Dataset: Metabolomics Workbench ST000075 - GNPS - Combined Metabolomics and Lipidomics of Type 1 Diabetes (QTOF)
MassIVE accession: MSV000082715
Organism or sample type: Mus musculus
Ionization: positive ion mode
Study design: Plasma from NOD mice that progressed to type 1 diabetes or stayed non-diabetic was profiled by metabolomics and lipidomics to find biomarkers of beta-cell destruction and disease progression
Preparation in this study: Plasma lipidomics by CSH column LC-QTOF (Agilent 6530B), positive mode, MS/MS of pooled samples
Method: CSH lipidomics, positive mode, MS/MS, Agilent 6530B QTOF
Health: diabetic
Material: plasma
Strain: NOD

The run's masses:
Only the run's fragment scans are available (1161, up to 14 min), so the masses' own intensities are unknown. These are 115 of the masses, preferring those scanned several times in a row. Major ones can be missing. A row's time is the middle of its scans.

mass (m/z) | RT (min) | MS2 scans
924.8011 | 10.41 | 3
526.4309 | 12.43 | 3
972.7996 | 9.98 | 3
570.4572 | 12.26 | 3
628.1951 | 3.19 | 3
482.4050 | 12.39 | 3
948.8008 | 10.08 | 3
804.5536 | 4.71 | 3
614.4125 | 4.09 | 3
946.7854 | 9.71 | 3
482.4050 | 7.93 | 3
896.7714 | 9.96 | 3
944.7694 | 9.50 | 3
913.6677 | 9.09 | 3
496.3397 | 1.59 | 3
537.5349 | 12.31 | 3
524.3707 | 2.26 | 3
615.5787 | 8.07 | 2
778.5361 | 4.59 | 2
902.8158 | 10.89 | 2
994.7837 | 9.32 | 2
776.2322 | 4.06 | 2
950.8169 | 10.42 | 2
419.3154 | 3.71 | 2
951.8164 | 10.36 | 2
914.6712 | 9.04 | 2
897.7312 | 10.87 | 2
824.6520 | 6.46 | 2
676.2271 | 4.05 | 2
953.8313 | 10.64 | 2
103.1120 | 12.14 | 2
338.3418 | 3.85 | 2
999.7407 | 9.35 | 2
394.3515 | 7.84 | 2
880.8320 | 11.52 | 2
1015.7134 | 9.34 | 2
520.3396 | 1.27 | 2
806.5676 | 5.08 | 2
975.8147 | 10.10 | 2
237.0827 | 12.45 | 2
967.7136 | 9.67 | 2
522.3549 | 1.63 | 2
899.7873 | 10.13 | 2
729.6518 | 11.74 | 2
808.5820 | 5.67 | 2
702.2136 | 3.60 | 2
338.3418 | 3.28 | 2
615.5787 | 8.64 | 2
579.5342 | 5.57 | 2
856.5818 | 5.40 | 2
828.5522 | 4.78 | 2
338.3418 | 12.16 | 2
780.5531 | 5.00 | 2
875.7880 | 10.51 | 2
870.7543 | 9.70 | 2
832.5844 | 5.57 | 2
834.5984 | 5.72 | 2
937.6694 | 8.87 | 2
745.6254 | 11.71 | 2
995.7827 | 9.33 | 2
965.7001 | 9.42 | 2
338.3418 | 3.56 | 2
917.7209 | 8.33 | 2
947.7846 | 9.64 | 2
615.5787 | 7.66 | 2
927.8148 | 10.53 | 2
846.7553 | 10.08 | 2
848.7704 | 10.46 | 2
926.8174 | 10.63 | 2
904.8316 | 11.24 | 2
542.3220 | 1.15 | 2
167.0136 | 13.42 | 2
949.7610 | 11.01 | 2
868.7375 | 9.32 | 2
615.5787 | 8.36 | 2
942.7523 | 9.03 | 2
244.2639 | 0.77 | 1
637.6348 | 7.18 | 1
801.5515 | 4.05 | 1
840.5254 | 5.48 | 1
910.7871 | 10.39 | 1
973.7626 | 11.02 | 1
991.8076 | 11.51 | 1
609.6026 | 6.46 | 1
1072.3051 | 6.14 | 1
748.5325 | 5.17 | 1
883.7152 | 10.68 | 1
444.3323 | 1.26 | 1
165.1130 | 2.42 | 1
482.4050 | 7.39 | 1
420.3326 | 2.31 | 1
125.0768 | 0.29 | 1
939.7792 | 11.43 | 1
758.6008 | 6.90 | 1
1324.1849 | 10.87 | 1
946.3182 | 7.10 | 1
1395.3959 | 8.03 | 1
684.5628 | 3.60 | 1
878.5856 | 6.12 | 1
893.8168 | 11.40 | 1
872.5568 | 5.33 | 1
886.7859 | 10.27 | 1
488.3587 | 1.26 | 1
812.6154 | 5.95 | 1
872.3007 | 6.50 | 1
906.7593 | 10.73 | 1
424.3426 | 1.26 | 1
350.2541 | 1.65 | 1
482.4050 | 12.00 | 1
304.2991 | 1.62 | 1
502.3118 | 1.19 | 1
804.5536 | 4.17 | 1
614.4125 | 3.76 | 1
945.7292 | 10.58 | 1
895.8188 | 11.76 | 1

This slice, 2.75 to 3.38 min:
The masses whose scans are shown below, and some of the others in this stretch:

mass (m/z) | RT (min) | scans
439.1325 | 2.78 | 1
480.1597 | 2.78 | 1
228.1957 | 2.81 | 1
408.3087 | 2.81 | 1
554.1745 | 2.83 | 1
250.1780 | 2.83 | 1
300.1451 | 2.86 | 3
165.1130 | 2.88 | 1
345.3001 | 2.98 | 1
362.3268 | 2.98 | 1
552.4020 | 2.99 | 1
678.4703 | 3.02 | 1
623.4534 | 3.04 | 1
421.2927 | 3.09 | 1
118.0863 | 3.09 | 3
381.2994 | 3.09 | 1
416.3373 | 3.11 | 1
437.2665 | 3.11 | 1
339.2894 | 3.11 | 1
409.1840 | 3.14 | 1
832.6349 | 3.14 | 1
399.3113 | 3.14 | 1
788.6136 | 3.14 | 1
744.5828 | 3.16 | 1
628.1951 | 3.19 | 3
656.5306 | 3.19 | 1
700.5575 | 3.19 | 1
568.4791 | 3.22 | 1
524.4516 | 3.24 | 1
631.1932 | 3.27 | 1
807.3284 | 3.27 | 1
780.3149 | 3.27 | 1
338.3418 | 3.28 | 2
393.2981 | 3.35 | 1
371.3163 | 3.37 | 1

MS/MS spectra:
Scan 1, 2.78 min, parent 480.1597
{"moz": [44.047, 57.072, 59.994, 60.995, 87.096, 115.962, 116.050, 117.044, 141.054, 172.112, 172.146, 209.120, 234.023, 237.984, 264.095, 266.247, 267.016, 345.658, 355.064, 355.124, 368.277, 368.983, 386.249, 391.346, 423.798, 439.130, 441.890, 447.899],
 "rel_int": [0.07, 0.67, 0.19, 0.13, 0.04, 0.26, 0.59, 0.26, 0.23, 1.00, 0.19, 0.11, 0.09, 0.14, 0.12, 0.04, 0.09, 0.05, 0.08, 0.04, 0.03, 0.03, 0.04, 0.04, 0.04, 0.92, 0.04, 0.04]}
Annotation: Low-mass fragments fit 172.112 C12H14N+, 117.044 C7H5N2+, 116.050 C8H6N+.

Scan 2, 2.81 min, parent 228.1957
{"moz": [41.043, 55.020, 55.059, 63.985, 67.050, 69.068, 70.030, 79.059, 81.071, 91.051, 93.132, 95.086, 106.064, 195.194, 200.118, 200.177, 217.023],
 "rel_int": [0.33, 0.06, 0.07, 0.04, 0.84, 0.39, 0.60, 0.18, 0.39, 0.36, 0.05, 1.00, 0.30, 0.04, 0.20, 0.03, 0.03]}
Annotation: The ion is C13H26NO2+. Some main peaks are unassigned, so the spectrum may be mixed.

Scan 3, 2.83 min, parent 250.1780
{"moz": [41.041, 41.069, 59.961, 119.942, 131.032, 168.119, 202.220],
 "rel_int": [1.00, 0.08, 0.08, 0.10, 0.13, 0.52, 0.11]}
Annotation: The ion is C13H25NNaO2+. This ion alone may not settle the call. Some main peaks are unassigned, so the spectrum may be mixed.

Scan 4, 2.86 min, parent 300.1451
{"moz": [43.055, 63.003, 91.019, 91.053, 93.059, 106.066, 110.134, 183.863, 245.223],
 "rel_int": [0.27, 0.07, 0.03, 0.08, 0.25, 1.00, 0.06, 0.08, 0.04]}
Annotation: Ranked ion formulas (unconfirmed): C14H22NO6+ 0.16. Low-mass fragments fit 106.066 C7H8N+, 43.055 C3H7+.

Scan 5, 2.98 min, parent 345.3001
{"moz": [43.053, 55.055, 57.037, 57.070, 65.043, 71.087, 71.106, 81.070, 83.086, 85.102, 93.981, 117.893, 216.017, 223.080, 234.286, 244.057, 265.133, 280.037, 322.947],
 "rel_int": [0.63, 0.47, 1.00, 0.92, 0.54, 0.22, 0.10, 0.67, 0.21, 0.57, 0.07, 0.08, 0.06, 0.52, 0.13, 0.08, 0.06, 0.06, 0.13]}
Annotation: The ion is C20H41O4+.

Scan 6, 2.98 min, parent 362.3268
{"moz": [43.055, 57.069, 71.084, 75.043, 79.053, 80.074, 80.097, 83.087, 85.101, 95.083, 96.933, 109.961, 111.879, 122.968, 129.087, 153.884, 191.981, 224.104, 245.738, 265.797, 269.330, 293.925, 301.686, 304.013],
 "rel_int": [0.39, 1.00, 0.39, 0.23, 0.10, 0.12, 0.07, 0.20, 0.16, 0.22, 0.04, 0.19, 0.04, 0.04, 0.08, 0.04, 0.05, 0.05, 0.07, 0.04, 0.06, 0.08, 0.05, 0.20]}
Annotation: The ion is C20H44NO4+. This ion alone may not settle the call.

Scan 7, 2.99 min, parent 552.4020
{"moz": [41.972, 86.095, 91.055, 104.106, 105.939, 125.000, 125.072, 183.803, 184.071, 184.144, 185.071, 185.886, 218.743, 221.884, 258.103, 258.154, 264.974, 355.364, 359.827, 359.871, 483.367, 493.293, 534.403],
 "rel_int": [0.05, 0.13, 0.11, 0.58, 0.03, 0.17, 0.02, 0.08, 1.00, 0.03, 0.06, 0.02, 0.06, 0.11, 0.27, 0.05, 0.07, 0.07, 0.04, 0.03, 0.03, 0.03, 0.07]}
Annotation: The ion is C28H59NO7P+. A better scan would help confirm this.

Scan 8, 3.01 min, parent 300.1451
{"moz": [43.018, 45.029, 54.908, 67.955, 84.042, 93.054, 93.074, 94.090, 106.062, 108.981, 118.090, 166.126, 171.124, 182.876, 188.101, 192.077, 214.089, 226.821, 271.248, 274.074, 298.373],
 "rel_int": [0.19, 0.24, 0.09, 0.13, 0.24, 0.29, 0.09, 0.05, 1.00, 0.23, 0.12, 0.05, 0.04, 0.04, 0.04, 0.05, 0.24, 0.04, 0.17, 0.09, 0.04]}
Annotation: Low-mass fragments fit 93.054 C3H9O3+, 43.018 C2H3O+.

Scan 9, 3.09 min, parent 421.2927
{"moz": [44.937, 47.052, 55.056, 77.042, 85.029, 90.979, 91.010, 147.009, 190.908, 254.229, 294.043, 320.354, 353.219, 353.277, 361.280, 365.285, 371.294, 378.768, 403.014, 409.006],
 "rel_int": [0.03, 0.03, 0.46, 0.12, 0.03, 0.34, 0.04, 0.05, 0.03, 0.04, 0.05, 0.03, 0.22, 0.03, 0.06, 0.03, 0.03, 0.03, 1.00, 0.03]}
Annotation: The ion is C23H42NaO5+. This ion alone may not settle the call. Some main peaks are unassigned, so the spectrum may be mixed.

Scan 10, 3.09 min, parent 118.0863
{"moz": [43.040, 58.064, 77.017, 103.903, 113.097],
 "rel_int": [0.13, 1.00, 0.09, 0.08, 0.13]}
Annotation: The ion is C5H12NO2+.

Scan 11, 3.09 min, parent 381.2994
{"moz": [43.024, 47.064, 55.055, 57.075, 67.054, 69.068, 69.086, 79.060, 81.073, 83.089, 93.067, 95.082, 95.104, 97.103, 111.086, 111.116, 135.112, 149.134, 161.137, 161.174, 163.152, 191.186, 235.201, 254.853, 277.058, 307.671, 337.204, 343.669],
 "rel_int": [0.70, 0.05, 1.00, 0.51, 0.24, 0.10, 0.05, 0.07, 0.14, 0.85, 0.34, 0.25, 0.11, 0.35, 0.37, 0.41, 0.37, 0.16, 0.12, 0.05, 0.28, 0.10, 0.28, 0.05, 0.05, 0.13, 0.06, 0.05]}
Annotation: Tentative composition C23H41O4+. Some main peaks are unassigned, so the spectrum may be mixed.

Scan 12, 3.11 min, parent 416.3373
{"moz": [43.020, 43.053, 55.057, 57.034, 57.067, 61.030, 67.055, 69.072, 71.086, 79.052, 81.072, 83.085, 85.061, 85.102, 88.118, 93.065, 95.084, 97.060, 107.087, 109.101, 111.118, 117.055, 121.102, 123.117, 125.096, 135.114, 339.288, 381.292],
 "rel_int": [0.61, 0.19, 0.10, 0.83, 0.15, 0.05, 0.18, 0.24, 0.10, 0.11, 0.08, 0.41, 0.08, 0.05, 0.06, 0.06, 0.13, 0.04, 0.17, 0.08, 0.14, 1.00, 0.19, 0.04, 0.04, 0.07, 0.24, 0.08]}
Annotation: Low-mass fragments fit 117.055 C5H9O3+, 109.101 C8H13+, 83.085 C6H11+, 67.055 C5H7+, 57.034 C3H5O+, 43.053 C3H7+.

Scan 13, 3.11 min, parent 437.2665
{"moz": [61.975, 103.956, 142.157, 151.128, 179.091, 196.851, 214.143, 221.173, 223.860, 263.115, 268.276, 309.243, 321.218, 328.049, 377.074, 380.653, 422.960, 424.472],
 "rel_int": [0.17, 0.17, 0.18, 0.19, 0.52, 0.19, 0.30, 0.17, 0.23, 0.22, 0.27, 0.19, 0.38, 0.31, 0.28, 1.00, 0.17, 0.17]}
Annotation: Tentative composition C23H42KO5+. This ion alone may not settle the call. Some main peaks are unassigned, so the spectrum may be mixed.

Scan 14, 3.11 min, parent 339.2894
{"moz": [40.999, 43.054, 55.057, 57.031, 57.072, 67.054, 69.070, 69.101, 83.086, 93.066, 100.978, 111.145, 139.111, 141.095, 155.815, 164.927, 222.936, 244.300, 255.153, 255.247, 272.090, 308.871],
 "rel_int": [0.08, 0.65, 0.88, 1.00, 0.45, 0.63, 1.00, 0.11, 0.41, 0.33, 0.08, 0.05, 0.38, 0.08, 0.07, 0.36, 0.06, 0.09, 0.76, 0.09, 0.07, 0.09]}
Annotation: Ion C21H39O3+, likely [M+H]+ of C21H38O3; structure open. Some main peaks are unassigned, so the spectrum may be mixed.

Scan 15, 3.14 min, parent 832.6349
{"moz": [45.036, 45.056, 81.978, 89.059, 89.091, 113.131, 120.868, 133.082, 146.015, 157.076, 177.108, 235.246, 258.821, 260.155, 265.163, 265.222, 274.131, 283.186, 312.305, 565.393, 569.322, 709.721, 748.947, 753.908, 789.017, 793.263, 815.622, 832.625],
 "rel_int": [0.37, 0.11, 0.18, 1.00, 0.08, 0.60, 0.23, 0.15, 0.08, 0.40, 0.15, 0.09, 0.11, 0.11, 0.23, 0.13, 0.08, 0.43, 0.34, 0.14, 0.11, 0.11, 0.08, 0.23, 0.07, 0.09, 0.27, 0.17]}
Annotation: Tentative composition C42H90NO14+. This spectrum alone may not be enough to confirm it. Some main peaks are unassigned, so the spectrum may be mixed.

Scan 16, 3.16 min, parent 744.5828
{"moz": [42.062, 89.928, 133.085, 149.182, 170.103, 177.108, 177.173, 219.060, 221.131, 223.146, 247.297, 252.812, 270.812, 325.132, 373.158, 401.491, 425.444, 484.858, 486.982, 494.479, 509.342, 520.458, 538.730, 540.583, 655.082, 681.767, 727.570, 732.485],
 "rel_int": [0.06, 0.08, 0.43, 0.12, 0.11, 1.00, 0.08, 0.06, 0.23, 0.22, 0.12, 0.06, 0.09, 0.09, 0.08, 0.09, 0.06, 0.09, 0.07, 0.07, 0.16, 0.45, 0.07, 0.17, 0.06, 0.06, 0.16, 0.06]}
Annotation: Tentative composition C38H82NO12+.

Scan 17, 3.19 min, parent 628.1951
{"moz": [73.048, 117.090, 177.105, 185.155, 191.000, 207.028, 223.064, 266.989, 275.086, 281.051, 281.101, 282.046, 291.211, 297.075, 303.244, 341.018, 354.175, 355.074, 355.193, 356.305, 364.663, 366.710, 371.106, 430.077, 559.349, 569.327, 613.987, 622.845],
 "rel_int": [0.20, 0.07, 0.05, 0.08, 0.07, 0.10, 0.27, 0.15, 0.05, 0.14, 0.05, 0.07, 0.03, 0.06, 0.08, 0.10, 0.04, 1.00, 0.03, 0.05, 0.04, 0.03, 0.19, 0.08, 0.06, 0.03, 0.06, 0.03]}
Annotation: Likely siloxane background ion. A better scan would help confirm this.

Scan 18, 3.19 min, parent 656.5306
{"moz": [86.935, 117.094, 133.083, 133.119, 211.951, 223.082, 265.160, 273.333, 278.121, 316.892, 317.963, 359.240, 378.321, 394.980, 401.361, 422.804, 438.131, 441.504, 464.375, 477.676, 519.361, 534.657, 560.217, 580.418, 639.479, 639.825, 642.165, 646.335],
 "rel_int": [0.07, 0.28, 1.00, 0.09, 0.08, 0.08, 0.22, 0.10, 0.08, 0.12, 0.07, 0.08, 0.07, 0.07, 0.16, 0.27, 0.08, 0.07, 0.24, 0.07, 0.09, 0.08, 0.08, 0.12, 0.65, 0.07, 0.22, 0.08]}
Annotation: Tentative composition C34H74NO10+. Some main peaks are unassigned, so the spectrum may be mixed.

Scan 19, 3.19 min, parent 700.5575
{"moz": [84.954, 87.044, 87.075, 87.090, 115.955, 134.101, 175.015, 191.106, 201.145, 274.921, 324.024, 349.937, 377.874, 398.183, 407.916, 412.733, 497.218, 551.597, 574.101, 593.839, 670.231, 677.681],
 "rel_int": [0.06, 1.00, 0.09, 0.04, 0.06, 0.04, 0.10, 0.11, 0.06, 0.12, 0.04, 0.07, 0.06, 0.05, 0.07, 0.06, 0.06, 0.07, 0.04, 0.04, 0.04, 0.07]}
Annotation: Tentative composition C36H78NO11+. A better scan would help confirm this.
Candidates for C36H74O11 [M+NH4]+, with the chance of each:
- CCCCCCCCCCCCCCCCOCCOCCOCCOCCOCCOCCOCCOCCOCCOCCO (0.27)
- CCCCCCCCOCCOCCOCCOCCOCCOCCOCCOCCOCCOCCOCCCCCCCC (0.05)
- CCCCCCCCCCOCCOCCOCCOCCOCCOCCOCCOCCOCCOCCOCCCCCC (0.05)
- not listed (0.63)
Peaks:
- 87.044 = C4H7O2+
- 191.106 = C12H15O2+

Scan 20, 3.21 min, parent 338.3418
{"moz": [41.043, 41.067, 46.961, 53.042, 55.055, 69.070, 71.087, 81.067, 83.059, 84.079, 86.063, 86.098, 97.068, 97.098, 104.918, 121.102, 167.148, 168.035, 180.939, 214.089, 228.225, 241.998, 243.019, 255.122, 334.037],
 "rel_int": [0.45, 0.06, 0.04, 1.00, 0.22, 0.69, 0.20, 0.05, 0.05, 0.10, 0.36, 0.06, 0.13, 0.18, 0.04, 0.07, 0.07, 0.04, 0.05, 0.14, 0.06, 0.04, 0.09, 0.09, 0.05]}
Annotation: The ion is C22H44NO+. A better scan would help confirm this. Some main peaks are unassigned, so the spectrum may be mixed.

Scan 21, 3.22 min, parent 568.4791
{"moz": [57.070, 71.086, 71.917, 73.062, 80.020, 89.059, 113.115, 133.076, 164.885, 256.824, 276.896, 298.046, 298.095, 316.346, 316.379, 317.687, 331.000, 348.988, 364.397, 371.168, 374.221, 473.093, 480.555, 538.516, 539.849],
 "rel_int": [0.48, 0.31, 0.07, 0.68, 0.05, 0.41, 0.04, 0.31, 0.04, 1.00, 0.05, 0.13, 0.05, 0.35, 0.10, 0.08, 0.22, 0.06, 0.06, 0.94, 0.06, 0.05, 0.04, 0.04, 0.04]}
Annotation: Tentative composition C30H66NO8+. A better scan would help confirm this. Some main peaks are unassigned, so the spectrum may be mixed.

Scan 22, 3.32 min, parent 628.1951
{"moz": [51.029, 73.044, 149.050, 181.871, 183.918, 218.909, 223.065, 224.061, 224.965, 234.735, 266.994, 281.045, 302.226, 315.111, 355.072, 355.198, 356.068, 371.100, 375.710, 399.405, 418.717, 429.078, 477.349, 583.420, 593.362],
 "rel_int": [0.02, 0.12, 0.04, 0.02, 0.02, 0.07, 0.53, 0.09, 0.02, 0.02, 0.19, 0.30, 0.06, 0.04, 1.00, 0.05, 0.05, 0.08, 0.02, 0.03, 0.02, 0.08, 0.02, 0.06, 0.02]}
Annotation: Likely siloxane background ion.

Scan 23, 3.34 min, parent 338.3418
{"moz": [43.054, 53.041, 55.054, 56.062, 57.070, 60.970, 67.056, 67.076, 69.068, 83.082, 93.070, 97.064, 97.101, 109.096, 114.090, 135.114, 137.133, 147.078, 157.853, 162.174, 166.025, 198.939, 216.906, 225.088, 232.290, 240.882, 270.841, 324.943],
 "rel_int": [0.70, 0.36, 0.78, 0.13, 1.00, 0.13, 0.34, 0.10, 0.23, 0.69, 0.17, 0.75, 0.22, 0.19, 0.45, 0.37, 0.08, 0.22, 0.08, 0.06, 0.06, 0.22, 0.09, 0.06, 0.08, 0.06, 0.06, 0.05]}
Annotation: Ion C22H44NO+, likely [M+H]+ of C22H43NO; structure open.
Peaks:
- 43.054 = C3H7+
- 55.054 = C4H7+
- 57.070 = C4H9+
- 93.070 = C7H9+
- 97.064 = C6H9O+
- 97.101 = C7H13+
- 114.090 = C6H12NO+

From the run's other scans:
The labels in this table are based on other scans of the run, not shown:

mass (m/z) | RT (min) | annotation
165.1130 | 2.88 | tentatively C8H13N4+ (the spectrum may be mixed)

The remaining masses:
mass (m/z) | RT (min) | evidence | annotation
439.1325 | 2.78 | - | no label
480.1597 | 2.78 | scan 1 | no label
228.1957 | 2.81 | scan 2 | probably C13H26NO2+ (the spectrum may be mixed)
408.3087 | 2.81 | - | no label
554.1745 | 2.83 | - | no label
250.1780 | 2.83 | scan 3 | probably C13H25NNaO2+ (the spectrum may be mixed)
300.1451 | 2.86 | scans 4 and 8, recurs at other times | no label (perhaps background, or a peak's tail)
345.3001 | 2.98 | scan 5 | probably C20H41O4+
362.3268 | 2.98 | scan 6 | probably C20H44NO4+
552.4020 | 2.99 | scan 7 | probably C28H59NO7P+
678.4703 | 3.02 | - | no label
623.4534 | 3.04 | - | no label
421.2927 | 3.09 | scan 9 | probably C23H42NaO5+ (the spectrum may be mixed)
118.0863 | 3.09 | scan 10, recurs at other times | probably C5H12NO2+ (perhaps background, or a peak's tail)
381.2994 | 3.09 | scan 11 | tentatively C23H41O4+ (the spectrum may be mixed)
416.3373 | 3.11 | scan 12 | no label
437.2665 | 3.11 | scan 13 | tentatively C23H42KO5+ (the spectrum may be mixed)
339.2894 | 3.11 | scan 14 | probably C21H38O3 [M+H]+ (the spectrum may be mixed)
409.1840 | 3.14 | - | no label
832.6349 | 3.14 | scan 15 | tentatively C42H90NO14+ (the spectrum may be mixed)
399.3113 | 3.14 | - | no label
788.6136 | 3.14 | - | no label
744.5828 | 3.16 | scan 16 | tentatively C38H82NO12+
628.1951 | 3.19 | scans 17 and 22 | probably a siloxane background ion
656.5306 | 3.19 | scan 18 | tentatively C34H74NO10+ (the spectrum may be mixed)
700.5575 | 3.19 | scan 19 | tentatively C36H78NO11+
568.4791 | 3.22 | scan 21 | tentatively C30H66NO8+ (the spectrum may be mixed)
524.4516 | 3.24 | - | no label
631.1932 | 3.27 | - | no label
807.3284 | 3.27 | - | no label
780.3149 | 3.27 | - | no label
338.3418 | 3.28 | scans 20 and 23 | probably C22H43NO [M+H]+
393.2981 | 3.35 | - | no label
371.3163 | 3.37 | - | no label